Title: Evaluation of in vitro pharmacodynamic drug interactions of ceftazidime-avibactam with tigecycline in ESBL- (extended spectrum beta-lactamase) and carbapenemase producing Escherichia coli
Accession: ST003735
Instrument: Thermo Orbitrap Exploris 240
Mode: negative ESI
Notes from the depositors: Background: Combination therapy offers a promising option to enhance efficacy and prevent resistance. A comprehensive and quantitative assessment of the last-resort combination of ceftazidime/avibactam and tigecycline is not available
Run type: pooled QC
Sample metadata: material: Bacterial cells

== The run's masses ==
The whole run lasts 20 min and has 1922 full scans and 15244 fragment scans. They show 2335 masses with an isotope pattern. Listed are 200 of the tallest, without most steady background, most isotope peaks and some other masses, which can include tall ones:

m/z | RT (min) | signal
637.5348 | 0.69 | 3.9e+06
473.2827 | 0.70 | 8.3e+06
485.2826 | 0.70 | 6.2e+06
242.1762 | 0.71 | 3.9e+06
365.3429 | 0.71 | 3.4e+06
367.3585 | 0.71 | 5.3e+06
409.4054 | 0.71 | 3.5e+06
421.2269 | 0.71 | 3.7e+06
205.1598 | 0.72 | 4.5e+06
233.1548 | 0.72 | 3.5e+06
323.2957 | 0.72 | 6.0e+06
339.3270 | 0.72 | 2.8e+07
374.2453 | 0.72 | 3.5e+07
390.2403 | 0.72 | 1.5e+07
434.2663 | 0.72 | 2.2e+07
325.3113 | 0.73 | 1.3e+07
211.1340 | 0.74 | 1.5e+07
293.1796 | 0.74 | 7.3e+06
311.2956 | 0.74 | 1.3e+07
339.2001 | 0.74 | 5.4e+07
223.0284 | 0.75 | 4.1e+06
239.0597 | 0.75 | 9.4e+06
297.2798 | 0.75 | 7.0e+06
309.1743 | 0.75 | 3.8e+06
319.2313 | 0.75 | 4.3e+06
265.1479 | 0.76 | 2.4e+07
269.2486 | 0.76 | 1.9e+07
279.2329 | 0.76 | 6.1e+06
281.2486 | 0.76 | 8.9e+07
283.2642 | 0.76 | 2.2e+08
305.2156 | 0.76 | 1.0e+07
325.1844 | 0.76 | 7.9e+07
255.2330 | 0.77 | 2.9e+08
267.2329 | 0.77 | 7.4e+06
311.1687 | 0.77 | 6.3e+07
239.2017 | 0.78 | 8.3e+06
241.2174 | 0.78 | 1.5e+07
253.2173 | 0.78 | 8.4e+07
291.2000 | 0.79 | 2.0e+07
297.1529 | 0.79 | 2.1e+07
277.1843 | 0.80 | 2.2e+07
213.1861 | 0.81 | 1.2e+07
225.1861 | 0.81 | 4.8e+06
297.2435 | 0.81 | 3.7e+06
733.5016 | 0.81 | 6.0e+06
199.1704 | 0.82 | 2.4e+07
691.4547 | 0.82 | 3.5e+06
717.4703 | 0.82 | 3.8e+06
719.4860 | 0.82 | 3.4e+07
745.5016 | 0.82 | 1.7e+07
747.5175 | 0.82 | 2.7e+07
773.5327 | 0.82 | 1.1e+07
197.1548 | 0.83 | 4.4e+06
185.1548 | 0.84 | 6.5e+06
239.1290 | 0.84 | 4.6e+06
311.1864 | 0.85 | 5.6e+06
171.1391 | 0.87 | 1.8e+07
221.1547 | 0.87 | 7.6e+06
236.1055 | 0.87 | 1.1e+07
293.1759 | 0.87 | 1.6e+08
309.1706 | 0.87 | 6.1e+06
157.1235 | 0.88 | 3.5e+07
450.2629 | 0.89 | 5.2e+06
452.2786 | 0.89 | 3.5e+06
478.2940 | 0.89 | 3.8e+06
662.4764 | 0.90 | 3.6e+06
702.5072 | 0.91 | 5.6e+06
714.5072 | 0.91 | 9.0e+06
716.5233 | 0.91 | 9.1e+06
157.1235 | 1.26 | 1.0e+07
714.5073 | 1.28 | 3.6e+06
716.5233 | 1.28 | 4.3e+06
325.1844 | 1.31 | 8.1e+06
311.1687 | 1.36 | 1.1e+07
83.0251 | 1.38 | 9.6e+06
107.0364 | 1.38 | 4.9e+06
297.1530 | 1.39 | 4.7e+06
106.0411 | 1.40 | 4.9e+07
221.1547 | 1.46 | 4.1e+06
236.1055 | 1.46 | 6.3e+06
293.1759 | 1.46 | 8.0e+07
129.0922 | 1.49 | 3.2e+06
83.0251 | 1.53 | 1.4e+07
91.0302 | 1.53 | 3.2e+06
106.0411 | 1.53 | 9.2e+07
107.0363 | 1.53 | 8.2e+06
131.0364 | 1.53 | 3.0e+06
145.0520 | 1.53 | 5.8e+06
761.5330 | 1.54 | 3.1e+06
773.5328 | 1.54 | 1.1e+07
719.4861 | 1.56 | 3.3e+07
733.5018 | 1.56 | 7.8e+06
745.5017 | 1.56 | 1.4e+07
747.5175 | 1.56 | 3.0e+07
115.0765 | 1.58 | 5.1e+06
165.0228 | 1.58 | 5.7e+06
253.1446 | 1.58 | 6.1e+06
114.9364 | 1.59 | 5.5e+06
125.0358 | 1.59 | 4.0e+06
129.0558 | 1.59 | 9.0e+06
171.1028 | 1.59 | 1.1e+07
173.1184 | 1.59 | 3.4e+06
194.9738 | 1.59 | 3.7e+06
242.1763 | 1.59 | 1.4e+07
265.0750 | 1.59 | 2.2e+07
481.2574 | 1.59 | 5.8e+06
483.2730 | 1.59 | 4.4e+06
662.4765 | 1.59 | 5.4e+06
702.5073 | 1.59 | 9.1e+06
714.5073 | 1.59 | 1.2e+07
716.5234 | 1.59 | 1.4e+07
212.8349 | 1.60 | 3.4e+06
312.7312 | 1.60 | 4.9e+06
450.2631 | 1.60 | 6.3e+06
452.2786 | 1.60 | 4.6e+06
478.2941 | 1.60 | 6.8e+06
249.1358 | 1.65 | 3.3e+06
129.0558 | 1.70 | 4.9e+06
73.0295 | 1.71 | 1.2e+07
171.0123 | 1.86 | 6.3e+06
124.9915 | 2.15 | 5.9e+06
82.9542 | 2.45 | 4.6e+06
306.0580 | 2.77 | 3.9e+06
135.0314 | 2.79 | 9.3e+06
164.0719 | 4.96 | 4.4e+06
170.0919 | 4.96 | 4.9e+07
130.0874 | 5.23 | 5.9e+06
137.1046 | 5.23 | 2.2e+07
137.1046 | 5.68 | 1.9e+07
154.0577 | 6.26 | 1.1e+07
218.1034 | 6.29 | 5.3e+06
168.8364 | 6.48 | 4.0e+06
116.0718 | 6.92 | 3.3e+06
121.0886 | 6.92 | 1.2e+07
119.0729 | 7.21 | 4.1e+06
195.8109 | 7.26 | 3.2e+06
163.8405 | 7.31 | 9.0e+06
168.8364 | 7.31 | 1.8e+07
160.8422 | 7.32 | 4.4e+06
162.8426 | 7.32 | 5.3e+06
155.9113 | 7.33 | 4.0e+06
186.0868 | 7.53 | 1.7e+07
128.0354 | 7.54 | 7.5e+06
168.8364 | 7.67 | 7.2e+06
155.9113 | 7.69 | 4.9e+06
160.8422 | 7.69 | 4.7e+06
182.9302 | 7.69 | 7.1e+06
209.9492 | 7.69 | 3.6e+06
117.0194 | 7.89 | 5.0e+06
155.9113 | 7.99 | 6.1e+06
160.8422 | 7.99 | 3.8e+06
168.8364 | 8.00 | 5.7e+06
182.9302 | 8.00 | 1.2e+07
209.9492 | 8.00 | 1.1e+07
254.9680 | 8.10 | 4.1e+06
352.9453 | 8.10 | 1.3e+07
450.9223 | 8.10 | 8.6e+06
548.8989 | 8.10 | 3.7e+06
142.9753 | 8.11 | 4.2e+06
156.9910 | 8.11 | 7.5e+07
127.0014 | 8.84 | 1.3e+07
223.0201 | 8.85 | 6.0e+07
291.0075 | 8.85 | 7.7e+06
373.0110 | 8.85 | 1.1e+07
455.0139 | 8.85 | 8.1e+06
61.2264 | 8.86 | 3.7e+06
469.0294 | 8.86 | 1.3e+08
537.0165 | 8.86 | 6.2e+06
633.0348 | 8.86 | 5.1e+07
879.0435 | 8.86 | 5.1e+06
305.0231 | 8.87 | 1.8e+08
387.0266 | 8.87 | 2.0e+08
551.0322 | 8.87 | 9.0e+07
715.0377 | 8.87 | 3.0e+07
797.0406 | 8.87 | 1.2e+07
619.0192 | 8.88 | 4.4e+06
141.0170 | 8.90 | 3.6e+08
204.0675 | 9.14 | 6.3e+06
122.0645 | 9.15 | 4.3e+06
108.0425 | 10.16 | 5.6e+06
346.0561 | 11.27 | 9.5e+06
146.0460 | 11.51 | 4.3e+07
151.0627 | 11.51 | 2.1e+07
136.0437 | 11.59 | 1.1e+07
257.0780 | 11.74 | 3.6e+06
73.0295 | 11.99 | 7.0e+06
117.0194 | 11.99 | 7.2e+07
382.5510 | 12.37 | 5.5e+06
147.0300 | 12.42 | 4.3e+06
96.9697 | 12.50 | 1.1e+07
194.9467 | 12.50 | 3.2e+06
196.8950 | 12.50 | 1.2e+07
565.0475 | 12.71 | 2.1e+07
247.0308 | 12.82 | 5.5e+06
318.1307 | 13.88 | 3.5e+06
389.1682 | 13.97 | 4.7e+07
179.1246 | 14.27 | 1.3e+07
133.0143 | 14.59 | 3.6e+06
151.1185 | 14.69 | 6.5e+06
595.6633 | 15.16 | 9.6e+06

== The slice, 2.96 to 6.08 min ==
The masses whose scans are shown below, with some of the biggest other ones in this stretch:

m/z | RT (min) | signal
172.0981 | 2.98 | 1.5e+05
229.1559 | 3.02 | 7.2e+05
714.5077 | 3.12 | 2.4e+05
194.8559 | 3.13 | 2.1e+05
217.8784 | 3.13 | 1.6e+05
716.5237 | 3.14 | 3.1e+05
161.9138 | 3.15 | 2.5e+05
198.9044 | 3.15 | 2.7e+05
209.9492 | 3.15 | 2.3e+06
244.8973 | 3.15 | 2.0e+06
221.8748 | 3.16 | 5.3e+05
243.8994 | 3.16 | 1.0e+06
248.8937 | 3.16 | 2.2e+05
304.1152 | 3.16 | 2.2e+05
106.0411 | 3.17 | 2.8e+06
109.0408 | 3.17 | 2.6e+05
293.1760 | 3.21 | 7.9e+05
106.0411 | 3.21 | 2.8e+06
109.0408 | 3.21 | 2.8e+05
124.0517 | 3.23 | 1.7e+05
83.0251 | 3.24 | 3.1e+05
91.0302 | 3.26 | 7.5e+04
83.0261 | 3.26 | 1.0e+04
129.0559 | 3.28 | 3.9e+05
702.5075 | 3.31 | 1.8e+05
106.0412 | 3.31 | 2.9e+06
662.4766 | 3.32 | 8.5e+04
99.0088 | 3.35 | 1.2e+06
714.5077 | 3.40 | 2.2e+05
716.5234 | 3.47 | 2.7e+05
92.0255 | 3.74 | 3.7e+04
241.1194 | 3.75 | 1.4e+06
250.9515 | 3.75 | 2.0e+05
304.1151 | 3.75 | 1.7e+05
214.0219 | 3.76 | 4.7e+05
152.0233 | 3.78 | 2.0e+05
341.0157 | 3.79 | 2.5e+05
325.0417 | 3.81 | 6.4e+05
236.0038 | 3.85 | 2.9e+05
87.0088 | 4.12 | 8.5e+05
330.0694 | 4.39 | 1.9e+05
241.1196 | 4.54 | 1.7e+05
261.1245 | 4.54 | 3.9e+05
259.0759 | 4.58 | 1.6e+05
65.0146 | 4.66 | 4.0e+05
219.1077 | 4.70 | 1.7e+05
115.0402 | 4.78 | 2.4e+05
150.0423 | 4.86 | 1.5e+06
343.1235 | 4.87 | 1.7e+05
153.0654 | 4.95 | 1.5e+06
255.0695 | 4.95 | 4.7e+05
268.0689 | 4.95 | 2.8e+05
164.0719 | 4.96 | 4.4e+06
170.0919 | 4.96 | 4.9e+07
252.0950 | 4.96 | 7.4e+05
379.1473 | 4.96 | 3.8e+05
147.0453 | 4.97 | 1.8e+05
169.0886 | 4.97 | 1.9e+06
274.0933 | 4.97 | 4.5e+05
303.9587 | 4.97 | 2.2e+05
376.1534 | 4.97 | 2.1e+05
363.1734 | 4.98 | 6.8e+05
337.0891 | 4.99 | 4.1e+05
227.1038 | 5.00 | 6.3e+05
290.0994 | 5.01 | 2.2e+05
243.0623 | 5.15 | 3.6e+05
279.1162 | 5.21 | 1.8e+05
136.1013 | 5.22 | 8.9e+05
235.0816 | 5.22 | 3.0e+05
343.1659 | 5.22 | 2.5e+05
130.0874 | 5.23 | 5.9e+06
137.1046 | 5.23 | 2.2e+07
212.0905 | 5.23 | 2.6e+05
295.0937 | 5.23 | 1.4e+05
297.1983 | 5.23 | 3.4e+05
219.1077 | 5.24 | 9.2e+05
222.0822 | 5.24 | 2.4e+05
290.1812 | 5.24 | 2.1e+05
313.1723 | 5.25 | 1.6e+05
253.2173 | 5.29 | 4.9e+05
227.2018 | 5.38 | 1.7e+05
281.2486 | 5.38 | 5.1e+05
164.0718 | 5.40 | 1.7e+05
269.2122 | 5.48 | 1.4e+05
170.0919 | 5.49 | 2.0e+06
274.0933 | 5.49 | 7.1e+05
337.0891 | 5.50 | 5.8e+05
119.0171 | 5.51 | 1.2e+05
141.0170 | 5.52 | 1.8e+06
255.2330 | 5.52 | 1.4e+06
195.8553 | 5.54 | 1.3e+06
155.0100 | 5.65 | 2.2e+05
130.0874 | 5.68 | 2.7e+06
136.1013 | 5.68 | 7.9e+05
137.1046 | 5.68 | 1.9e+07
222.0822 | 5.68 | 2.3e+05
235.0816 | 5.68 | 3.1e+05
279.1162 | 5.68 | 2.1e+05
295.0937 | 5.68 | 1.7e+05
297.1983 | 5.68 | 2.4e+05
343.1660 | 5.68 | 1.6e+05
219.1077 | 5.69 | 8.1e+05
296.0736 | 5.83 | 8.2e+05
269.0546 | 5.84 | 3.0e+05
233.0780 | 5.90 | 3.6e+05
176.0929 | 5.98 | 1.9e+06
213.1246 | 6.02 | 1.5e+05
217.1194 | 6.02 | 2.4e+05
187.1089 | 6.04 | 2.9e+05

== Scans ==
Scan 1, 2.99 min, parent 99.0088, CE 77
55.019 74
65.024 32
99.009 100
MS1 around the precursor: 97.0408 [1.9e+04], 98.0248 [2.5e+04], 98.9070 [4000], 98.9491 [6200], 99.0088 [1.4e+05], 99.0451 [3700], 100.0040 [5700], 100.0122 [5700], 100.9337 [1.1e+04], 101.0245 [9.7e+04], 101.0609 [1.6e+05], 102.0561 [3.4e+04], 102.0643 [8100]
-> Likely formula C4H4O3 ([M-H]-, ion C4H3O3-).
Structure candidates for C4H4O3 [M-H]-, most likely first: Succinic anhydride, O=C1CCC(=O)O1 (16%) | O=C(O)C1=CC1O (in silico) (3%) | none of these (81%)

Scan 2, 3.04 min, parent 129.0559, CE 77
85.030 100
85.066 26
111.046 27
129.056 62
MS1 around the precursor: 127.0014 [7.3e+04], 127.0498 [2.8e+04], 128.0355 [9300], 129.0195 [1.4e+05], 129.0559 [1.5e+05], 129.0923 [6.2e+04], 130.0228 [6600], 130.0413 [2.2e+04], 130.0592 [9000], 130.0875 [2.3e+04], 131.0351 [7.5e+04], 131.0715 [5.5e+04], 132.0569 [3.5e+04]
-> Assigned product ions: 111.046 C6H7O2-, 85.030 C4H5O2-. Likely formula C6H10O3 ([M-H]-, ion C6H9O3-).
Structure candidates for C6H10O3 [M-H]-, most likely first: 4-hydroxy-2-methylidenepentanoic acid, C=C(CC(C)O)C(=O)O (6%) | 2,4-dimethyloxetane-2-carboxylic acid, CC1CC(C)(C(=O)O)O1 (5%) | none of these (89%)

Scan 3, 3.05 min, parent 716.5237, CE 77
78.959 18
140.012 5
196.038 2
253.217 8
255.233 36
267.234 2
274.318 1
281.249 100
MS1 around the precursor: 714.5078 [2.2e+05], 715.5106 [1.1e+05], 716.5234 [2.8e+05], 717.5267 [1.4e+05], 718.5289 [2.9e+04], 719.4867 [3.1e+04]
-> Peaks explained: 281.249 C18H33O2-, 255.233 C16H31O2-, 253.217 C16H29O2-, 140.012 C2H7NO4P-, 78.959 O3P-. PE 16:0_18:1, C39H76NO8P, [M-H]-; phosphatidylethanolamine by its class-specific fragments. Double-bond positions are not determined.

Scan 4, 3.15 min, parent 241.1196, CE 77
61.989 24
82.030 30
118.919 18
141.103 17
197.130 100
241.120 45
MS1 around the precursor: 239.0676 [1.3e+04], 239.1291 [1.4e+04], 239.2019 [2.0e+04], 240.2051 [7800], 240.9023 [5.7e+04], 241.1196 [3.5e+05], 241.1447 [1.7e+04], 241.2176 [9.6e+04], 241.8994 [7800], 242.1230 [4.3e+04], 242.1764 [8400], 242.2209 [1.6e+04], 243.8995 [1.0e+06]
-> Composition C11H17N2O4-; not identified further. Class: Carboxylic acids and derivatives.

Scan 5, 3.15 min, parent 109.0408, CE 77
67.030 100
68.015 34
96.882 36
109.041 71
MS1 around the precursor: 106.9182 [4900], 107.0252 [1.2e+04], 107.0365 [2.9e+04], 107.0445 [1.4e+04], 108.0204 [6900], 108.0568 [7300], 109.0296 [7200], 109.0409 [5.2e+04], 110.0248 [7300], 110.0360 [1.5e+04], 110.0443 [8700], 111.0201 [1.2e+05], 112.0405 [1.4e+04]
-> Fragments: 68.015 C3H2NO-, 67.030 C3H3N2-. Likely formula C5H6N2O ([M-H]-, ion C5H5N2O-).
Structure candidates for C5H6N2O [M-H]-, most likely first: 1-Acetylimidazole, CC(=O)n1ccnc1 (36%) | 6-imino-3H-pyridin-4-one, N=C1CC(=O)CC=N1 (6%) | 4,6-dihydrodiazepin-5-one, O=C1CC=NN=CC1 (4%) | none of these (54%)

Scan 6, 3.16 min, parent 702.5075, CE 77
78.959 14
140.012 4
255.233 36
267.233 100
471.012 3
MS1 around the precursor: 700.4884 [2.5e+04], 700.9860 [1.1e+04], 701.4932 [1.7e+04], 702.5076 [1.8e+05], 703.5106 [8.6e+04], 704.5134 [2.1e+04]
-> Peaks explained: 267.233 C17H31O2-, 255.233 C16H31O2-. phosphatidylethanolamine; PE 16:0_17:1; C38H74NO8P; [M-H]-. Chain lengths come from the fragments; sn-positions and double-bond positions are open.

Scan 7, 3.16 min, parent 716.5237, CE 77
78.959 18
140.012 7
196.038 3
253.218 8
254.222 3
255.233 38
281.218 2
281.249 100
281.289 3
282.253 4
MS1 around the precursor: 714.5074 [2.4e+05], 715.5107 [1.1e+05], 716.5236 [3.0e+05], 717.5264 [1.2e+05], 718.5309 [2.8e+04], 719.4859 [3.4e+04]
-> Lipid: PE 16:0_18:1 (C39H76NO8P, [M-H]-). Double-bond positions are not determined.

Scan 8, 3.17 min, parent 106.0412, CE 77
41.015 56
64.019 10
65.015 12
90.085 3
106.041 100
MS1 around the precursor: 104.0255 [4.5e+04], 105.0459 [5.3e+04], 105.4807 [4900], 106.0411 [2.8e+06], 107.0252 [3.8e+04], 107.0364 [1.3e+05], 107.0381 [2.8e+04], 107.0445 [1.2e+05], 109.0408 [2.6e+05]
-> Likely formula C5H5N3 ([M-H]-, ion C5H4N3-).
Structure candidates for C5H5N3 [M-H]-, most likely first: 5-ethynyl-1H-imidazol-2-amine, C#Cc1cnc(N)[nH]1 (11%) | CC(CC#N)=NC#N (in silico) (4%) | none of these (85%)

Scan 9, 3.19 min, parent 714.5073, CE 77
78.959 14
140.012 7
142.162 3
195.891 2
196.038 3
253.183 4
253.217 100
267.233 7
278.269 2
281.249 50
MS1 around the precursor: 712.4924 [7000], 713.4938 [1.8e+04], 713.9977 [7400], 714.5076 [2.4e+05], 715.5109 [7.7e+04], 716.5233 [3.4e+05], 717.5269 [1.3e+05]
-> Fragment formulas: 281.249 C18H33O2-, 267.233 C17H31O2-, 253.217 C16H29O2-, 78.959 O3P-. phosphatidylethanolamine; PE 16:1_18:1; C39H74NO8P; [M-H]-.

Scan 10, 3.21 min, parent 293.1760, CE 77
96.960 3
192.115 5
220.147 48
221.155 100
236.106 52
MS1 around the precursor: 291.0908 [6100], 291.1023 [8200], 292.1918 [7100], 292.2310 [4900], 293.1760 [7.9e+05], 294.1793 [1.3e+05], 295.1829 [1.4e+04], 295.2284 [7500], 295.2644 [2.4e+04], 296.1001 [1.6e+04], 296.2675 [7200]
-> Level 4: C17H25O4-.

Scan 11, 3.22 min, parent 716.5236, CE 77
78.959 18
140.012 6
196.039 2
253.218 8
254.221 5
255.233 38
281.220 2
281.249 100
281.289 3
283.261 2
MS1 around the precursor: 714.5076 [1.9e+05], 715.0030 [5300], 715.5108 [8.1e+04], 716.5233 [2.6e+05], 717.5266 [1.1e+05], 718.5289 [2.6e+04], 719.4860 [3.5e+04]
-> Assigned ions: 281.249 C18H33O2-, 255.233 C16H31O2-, 253.218 C16H29O2-, 78.959 O3P-. Level 3: PE 16:0_18:1 | C39H76NO8P | [M-H]-.

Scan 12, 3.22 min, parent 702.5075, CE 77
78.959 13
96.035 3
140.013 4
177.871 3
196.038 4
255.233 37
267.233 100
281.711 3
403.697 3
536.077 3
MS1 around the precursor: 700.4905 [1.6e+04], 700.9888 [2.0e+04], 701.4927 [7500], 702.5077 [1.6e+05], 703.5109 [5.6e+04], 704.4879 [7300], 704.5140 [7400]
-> Assigned ions: 267.233 C17H31O2-, 255.233 C16H31O2-. Fragments are those of a phosphatidylethanolamine. Mass fits PE 16:0_17:1, C38H74NO8P, as [M-H]-.

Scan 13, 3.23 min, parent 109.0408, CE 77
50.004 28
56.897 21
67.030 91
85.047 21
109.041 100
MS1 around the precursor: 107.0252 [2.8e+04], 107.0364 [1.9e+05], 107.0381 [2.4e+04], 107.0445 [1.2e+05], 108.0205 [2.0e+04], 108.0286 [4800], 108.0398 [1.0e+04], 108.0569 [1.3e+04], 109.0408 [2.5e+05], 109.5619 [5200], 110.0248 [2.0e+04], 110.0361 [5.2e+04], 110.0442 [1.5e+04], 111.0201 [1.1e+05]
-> Assigned ions: 67.030 C3H3N2-, 50.004 C3N-. Likely formula C5H6N2O ([M-H]-, ion C5H5N2O-).
Structure candidates for C5H6N2O [M-H]-, most likely first: 1-Acetylimidazole, CC(=O)n1ccnc1 (36%) | N-[(Z)-2-cyanoethenyl]acetamide, CC(=O)NC=CC#N (5%) | 1-(1H-imidazol-5-yl)ethenol, C=C(O)c1cnc[nH]1 (4%) | none of these (55%)

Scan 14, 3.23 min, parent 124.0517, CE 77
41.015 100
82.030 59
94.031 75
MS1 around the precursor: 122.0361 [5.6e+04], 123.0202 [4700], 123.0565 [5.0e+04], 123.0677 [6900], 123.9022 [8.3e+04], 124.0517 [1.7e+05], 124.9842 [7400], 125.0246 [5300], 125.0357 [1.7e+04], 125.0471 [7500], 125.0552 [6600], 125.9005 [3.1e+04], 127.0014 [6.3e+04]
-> Composition C5H6N3O-; not identified further.

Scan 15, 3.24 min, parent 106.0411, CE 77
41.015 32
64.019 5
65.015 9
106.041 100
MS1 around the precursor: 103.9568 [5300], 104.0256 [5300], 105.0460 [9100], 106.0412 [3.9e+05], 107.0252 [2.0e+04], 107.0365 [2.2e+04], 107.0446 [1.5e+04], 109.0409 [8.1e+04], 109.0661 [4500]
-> Assigned ions: 65.015 C3HN2-, 64.019 C4H2N-. Likely formula C5H5N3 ([M-H]-, ion C5H4N3-).
Structure candidates for C5H5N3 [M-H]-, most likely first: 5-ethynyl-1H-imidazol-2-amine, C#Cc1cnc(N)[nH]1 (11%) | CC(CC#N)=NC#N (in silico) (4%) | none of these (85%)

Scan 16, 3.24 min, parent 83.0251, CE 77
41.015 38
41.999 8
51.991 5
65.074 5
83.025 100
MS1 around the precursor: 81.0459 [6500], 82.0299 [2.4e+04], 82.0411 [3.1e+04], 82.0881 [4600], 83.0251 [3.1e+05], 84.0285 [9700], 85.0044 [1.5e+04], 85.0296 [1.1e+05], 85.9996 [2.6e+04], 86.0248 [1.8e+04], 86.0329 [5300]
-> Composition C3H3N2O-; not identified further.
Structure candidates for C3H4N2O [M-H]-, most likely first: 1,3-Dihydroimidazol-2-one, O=c1[nH]cc[nH]1 (28%) | 4H-1,3-oxazol-5-imine, N=C1CN=CO1 (5%) | Cyanoacetamide, N#CCC(N)=O (4%) | none of these (63%)

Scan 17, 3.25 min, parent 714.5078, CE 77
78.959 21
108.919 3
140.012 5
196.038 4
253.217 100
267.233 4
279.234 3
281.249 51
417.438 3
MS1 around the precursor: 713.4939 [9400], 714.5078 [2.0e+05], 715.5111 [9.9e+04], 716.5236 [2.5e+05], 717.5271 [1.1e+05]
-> Assigned ions: 281.249 C18H33O2-, 253.217 C16H29O2-, 140.012 C2H7NO4P-, 78.959 O3P-. PE 16:1_18:1, C39H74NO8P, [M-H]-; phosphatidylethanolamine by its class-specific fragments. Chain lengths come from the fragments; sn-positions and double-bond positions are open.

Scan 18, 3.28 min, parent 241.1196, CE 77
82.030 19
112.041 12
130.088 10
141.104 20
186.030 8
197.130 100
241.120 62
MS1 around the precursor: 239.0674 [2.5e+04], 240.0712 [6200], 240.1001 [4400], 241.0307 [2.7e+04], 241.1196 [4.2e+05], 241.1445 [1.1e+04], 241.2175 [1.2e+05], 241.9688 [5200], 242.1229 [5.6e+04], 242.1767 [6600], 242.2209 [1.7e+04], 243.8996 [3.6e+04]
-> Fragment formulas: 197.130 C10H17N2O2-, 141.104 C7H13N2O-. Likely formula C11H18N2O4 ([M-H]-, ion C11H17N2O4-).
Structure candidates for C11H18N2O4 [M-H]-, most likely first: Pyroglutamylleucine, CC(C)CC(NC(=O)C1CCC(=O)N1)C(=O)O (41%) | PyroglutamylIsoleucine, CCC(C)C(NC(=O)C1CCC(=O)N1)C(=O)O (28%) | 2-[(5-oxopyrrolidine-2-carbonyl)amino]hexanoic acid, CCCCC(NC(=O)C1CCC(=O)N1)C(=O)O (5%) | none of these (26%)

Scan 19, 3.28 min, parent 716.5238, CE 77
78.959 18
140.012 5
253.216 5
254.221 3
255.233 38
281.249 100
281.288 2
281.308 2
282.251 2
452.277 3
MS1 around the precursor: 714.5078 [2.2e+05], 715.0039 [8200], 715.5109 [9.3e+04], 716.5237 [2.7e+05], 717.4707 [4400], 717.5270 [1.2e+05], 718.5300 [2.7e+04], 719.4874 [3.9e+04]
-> Assigned ions: 281.249 C18H33O2-, 255.233 C16H31O2-, 140.012 C2H7NO4P-, 78.959 O3P-. Fragments are those of a phosphatidylethanolamine. Mass fits PE 16:0_18:1, C39H76NO8P, as [M-H]-.

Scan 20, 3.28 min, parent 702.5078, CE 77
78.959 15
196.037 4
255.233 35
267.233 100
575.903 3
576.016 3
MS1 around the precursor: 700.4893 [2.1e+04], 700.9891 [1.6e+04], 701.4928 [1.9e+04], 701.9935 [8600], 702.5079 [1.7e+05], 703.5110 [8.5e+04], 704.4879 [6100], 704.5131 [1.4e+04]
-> Fragments: 267.233 C17H31O2-, 255.233 C16H31O2-, 196.037 C5H11NO5P-, 78.959 O3P-. PE 16:0_17:1, C38H74NO8P, [M-H]-; phosphatidylethanolamine by its class-specific fragments. Double-bond positions are not determined.

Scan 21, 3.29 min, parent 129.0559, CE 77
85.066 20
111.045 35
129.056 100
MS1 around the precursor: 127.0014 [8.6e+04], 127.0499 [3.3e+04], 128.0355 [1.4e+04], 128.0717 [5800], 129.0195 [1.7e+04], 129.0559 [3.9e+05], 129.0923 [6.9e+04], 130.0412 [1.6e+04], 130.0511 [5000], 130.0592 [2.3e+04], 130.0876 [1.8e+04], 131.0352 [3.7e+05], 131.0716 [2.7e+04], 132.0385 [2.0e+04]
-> Assigned product ions: 111.045 C6H7O2-, 85.066 C5H9O-. Likely formula C6H10O3 ([M-H]-, ion C6H9O3-).
Structure candidates for C6H10O3 [M-H]-, most likely first: 6-Oxohexanoic acid, O=CCCCCC(=O)O (8%) | 4-keto-n-caproic acid, CCC(=O)CCC(=O)O (5%) | 2-methyl-4-oxopentanoic acid, CC(=O)CC(C)C(=O)O (3%) | none of these (84%)

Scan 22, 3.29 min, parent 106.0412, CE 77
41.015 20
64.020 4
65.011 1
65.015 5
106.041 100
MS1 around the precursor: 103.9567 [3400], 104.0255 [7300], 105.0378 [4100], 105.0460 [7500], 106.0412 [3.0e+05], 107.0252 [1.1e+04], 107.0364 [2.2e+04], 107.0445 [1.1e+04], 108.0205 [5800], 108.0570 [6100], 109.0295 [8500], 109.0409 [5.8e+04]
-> Peaks explained: 65.015 C3HN2-, 64.020 C4H2N-. Composition C5H4N3-; not identified further.

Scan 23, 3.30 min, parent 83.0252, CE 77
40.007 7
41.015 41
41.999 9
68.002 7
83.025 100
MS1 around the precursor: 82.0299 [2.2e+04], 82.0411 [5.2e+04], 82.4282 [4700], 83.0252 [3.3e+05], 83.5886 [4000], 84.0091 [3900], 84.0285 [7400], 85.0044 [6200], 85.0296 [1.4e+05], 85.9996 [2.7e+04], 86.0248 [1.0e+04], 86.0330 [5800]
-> Likely formula C3H4N2O ([M-H]-, ion C3H3N2O-).
Structure candidates for C3H4N2O [M-H]-, most likely first: N-cyanoacetamide, CC(=O)NC#N (43%) | none of these (57%)

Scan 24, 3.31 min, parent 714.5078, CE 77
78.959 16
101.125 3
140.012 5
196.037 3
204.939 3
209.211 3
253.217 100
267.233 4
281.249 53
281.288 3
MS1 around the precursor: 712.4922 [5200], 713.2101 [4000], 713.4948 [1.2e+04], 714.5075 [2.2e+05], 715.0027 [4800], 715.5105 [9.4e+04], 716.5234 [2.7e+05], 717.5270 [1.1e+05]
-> Fragments: 281.249 C18H33O2-, 253.217 C16H29O2-. phosphatidylethanolamine; PE 16:1_18:1; C39H74NO8P; [M-H]-. Chain lengths come from the fragments; sn-positions and double-bond positions are open.

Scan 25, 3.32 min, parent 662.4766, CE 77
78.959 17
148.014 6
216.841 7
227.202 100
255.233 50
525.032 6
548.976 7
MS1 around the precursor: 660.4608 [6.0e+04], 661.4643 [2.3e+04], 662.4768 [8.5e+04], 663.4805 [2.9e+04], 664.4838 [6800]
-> Fragments: 255.233 C16H31O2-, 227.202 C14H27O2-. Likely formula C35H70NO8P ([M-H]-, ion C35H69NO8P-).

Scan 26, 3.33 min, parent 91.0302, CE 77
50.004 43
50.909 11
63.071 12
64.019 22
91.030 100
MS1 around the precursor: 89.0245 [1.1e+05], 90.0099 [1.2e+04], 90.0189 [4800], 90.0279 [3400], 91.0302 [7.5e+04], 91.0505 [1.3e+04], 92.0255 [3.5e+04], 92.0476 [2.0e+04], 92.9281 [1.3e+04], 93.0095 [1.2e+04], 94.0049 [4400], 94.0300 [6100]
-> Fragments: 64.019 C4H2N-, 50.004 C3N-. Likely formula C5H4N2 ([M-H]-, ion C5H3N2-).
Structure candidates for C5H4N2 [M-H]-, most likely first: Pyrrole-2-carbonitrile, N#Cc1ccc[nH]1 (43%) | 1H-pyrrole-3-carbonitrile, N#Cc1cc[nH]c1 (7%) | 5-azabicyclo[2.1.0]pent-1-ene-2-carbonitrile, N#CC1=C2NC2C1 (3%) | none of these (47%)

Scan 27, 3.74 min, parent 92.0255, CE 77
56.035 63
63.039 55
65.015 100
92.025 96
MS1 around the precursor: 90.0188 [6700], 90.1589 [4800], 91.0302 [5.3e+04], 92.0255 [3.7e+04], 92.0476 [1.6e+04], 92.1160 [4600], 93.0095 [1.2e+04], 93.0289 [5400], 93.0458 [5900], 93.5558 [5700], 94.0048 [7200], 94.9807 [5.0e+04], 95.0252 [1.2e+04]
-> Mass differences fit HCN to 65.015. Likely formula C4H3N3 ([M-H]-, ion C4H2N3-).

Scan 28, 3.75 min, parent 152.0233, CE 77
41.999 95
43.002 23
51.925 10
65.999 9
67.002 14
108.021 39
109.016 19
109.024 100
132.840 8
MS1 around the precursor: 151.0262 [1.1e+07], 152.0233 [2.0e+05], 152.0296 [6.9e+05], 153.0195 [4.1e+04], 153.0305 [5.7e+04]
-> No confident formula. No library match. The spectrum may be mixed.

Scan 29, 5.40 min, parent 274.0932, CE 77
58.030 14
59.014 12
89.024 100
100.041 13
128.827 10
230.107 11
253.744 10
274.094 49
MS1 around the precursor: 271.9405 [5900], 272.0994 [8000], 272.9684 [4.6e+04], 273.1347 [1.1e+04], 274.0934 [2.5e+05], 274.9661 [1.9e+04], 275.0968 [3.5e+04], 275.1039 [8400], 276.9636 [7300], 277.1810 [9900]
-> Assigned ions: 100.041 C4H6NO2-, 89.024 C3H5O3-, 59.014 C2H3O2-, 58.030 C2H4NO-. [M-H]- of C11H17NO7; best candidate, uncertain: CC(O)=NC1C2OCC(O2)C(O)C1OC(C)C(=O)O.
Structure candidates for C11H17NO7 [M-H]-, most likely first: CC(O)=NC1C2OCC(O2)C(O)C1OC(C)C(=O)O (61%) | CC(=O)NC1C2COC(O2)C(O)C1OC(C)C(=O)O (6%) | none of these (33%)

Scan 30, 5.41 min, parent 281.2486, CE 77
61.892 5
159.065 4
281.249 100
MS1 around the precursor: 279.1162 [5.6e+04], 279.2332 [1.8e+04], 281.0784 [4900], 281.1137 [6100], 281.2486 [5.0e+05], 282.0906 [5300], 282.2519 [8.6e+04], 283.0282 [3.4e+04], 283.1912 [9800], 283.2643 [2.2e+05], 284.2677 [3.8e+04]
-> Ion formula probably C18H33O2-. This scan alone may not settle the call.

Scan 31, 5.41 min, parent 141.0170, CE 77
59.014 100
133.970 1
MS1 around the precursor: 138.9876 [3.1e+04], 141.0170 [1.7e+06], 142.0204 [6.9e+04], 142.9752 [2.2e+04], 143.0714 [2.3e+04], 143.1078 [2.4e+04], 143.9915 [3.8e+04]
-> Ion formula probably C4H6NaO4-. Another ion of the same compound would help confirm this.

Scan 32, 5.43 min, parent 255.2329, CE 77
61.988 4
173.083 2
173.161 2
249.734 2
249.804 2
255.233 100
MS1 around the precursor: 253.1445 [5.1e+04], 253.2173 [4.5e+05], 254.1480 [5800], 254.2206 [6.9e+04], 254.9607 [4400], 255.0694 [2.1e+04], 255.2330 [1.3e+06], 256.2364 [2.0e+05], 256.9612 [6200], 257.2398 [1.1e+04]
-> Composition C16H31O2-; not identified further.

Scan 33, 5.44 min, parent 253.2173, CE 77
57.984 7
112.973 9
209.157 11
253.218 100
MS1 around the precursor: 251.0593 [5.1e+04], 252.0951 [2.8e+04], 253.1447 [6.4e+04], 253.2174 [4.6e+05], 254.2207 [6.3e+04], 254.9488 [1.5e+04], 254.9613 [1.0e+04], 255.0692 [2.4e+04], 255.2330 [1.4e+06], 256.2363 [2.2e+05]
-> Likely formula C16H30O2 ([M-H]-, ion C16H29O2-).

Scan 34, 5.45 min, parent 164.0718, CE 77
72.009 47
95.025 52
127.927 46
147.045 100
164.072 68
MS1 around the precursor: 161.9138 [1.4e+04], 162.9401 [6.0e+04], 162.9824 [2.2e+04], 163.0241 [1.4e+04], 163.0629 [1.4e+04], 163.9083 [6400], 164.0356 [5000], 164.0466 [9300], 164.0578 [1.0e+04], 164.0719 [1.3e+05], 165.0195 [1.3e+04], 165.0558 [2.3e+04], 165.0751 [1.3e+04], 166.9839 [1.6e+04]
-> Mass differences fit NH3 to 147.045. Fragment formulas: 147.045 C9H7O2-, 72.009 C2H2NO2-. Tentatively Phenylalanine, NC(Cc1ccccc1)C(=O)O or a related isomer (C9H11NO2, [M-H]-).
Structure candidates for C9H11NO2 [M-H]-, most likely first: Phenylalanine, NC(Cc1ccccc1)C(=O)O (48%) | none of these (52%)

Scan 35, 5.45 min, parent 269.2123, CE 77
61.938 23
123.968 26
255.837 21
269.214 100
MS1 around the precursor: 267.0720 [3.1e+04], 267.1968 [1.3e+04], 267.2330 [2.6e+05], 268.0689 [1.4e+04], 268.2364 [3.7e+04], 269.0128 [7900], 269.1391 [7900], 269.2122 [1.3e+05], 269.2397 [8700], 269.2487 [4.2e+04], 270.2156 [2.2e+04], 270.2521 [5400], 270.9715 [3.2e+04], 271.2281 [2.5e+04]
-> Ion formula probably C16H29O3-.

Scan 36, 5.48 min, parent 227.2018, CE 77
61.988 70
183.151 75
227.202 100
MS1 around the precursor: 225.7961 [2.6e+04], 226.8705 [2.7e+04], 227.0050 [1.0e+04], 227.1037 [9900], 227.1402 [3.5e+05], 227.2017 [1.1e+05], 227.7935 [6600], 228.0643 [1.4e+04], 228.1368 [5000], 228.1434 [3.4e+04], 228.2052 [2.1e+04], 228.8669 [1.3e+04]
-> Composition C14H27O2-; not identified further. This scan alone may not settle the call. The spectrum may be mixed.

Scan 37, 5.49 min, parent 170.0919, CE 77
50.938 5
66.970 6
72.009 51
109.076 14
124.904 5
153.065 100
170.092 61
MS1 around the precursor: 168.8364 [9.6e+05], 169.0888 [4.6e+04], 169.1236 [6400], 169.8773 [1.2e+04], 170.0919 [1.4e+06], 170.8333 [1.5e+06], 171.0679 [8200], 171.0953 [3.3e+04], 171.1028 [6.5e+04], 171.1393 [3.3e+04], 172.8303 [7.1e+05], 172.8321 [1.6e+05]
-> Mass differences fit NH3 to 153.065. No confident formula. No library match.

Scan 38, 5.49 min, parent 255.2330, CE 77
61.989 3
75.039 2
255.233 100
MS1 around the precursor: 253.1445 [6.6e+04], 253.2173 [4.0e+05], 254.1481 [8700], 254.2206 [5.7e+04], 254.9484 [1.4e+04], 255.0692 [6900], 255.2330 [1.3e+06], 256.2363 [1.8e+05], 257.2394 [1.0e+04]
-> Composition C16H31O2-; not identified further. This scan alone may not settle the call.

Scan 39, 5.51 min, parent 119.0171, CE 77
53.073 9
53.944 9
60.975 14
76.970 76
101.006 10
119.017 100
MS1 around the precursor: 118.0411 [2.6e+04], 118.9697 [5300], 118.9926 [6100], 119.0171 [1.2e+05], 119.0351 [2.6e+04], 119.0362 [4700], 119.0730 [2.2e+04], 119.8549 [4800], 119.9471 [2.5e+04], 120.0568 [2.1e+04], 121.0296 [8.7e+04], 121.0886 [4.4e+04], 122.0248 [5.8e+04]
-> Mass differences fit H2O to 101.006, C3H6 to 76.970. Fragments: 101.006 C4H5OS-, 76.970 CHO2S-, 60.975 CHOS-. Ion formula probably C4H7O2S-.

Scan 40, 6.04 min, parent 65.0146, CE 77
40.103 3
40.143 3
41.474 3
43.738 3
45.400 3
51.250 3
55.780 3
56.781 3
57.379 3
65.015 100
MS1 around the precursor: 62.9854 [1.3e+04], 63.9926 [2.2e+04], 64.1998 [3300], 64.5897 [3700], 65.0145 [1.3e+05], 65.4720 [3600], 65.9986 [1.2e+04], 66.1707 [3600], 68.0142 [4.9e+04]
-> Ion formula probably C3HN2-.

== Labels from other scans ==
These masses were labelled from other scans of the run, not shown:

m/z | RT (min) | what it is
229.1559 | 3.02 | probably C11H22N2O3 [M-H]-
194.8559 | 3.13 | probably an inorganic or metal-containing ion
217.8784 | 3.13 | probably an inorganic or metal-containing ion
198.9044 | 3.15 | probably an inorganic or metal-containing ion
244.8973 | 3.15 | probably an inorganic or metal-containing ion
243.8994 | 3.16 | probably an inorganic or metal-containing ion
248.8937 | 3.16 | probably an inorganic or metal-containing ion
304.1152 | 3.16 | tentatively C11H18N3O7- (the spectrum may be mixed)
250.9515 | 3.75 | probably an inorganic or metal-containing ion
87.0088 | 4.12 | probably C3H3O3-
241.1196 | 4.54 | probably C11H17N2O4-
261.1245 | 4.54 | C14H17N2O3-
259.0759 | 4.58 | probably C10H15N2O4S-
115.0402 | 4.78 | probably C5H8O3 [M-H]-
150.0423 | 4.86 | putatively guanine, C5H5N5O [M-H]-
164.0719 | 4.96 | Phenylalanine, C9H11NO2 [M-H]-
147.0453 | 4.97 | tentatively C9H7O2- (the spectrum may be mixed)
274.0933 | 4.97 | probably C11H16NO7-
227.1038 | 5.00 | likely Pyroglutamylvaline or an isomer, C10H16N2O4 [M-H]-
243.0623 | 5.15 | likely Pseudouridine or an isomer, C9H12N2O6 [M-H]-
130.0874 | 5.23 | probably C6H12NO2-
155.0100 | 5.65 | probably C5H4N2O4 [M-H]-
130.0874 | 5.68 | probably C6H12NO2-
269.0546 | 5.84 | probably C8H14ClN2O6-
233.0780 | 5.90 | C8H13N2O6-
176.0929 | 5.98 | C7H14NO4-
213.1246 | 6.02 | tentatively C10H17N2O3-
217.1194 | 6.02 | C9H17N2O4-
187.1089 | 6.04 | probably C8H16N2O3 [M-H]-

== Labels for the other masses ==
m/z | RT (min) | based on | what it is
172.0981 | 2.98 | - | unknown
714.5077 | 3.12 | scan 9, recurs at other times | PE 16:1_18:1, C39H74NO8P [M-H]- (perhaps background, or a peak's tail)
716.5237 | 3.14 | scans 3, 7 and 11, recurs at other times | PE 16:0_18:1, C39H76NO8P [M-H]- (perhaps background, or a peak's tail)
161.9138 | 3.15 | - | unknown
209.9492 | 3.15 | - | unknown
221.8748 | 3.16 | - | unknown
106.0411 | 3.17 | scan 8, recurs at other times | probably C5H5N3 [M-H]- (perhaps background, or a peak's tail)
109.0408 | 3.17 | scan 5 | probably C5H6N2O [M-H]-
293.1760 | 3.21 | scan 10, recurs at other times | C17H25O4- (perhaps background, or a peak's tail)
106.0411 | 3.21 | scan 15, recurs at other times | probably C5H5N3 [M-H]- (perhaps background, or a peak's tail)
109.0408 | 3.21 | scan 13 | probably C5H6N2O [M-H]-
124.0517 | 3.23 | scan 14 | C5H6N3O-
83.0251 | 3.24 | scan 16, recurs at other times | C3H3N2O- (perhaps background, or a peak's tail)
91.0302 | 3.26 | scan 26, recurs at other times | probably C5H4N2 [M-H]- (perhaps background, or a peak's tail)
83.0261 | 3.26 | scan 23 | probably C3H4N2O [M-H]-
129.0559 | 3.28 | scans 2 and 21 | probably C6H10O3 [M-H]-
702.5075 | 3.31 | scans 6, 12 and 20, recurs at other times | PE 16:0_17:1, C38H74NO8P [M-H]- (perhaps background, or a peak's tail)
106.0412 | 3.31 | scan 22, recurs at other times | C5H4N3- (perhaps background, or a peak's tail)
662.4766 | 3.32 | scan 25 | probably C35H70NO8P [M-H]-
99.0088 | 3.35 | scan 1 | probably C4H4O3 [M-H]-
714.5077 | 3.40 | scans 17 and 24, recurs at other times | PE 16:1_18:1, C39H74NO8P [M-H]- (perhaps background, or a peak's tail)
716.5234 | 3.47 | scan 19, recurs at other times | PE 16:0_18:1, C39H76NO8P [M-H]- (perhaps background, or a peak's tail)
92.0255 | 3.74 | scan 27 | probably C4H3N3 [M-H]-
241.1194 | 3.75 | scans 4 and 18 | probably C11H18N2O4 [M-H]-
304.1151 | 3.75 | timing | probably [M+NO3]- of the molecule that gives 241.1194 (C11H18N2O4)
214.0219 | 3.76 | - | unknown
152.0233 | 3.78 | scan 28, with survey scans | probably an isotope peak of 151.0262
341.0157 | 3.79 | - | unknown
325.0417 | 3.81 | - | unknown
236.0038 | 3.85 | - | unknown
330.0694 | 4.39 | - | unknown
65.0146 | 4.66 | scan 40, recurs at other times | tentatively C3HN2- (perhaps background, or a peak's tail)
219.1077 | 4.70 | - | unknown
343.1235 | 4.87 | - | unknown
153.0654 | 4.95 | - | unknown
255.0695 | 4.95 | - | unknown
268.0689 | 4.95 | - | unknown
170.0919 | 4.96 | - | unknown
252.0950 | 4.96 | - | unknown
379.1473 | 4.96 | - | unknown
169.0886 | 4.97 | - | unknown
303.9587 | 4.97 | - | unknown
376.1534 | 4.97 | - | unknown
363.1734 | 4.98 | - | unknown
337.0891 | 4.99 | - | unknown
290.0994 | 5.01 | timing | probably [M+NO3]- of the molecule that gives 227.1038 (likely Pyroglutamylvaline or an isomer)
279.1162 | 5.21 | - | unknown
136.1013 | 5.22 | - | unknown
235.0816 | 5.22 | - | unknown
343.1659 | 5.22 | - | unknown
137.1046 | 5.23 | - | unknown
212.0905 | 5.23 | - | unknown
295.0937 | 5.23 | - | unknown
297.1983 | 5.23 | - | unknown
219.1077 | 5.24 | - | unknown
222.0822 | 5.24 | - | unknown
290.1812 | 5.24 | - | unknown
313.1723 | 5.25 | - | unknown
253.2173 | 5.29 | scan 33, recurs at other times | probably C16H30O2 [M-H]- (perhaps background, or a peak's tail)
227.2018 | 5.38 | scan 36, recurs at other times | probably C14H27O2- (the spectrum may be mixed) (perhaps background, or a peak's tail)
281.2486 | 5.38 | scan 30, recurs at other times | tentatively C18H33O2- (perhaps background, or a peak's tail)
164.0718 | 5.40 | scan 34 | tentatively Phenylalanine or an isomer, C9H11NO2 [M-H]-
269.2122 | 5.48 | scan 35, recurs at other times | tentatively C16H29O3- (perhaps background, or a peak's tail)
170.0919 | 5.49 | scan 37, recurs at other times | unknown (perhaps background, or a peak's tail)
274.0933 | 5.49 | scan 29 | tentatively CC(O)=NC1C2OCC(O2)C(O)C1OC(C)C(=O)O, C11H17NO7 [M-H]-
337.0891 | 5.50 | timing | probably [M+NO3]- of the molecule that gives 274.0933 (tentatively CC(O)=NC1C2OCC(O2)C(O)C1OC(C)C(=O)O)
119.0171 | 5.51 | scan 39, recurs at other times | tentatively C4H7O2S- (perhaps background, or a peak's tail)
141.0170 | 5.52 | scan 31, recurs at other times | tentatively C4H6NaO4- (perhaps background, or a peak's tail)
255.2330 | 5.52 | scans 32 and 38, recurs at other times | probably C16H31O2- (perhaps background, or a peak's tail)
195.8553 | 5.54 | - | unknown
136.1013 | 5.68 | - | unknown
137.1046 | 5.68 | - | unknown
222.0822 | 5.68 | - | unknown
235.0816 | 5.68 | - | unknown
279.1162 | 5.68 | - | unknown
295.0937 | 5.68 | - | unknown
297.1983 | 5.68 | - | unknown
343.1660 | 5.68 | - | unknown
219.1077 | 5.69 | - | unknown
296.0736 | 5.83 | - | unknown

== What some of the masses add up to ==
- At 3.75 min, 2 masses probably come from one molecule, C11H18N2O4: 241.1194 [M-H]- and 304.1151 [M+NO3]-.
- At 5.00 min, 2 masses probably come from one molecule, likely Pyroglutamylvaline or an isomer (C10H16N2O4): 227.1038 [M-H]- and 290.0994 [M+NO3]-.
- At 5.49 min, 2 masses probably come from one molecule, tentatively CC(O)=NC1C2OCC(O2)C(O)C1OC(C)C(=O)O (C11H17NO7): 274.0933 [M-H]- and 337.0891 [M+NO3]-.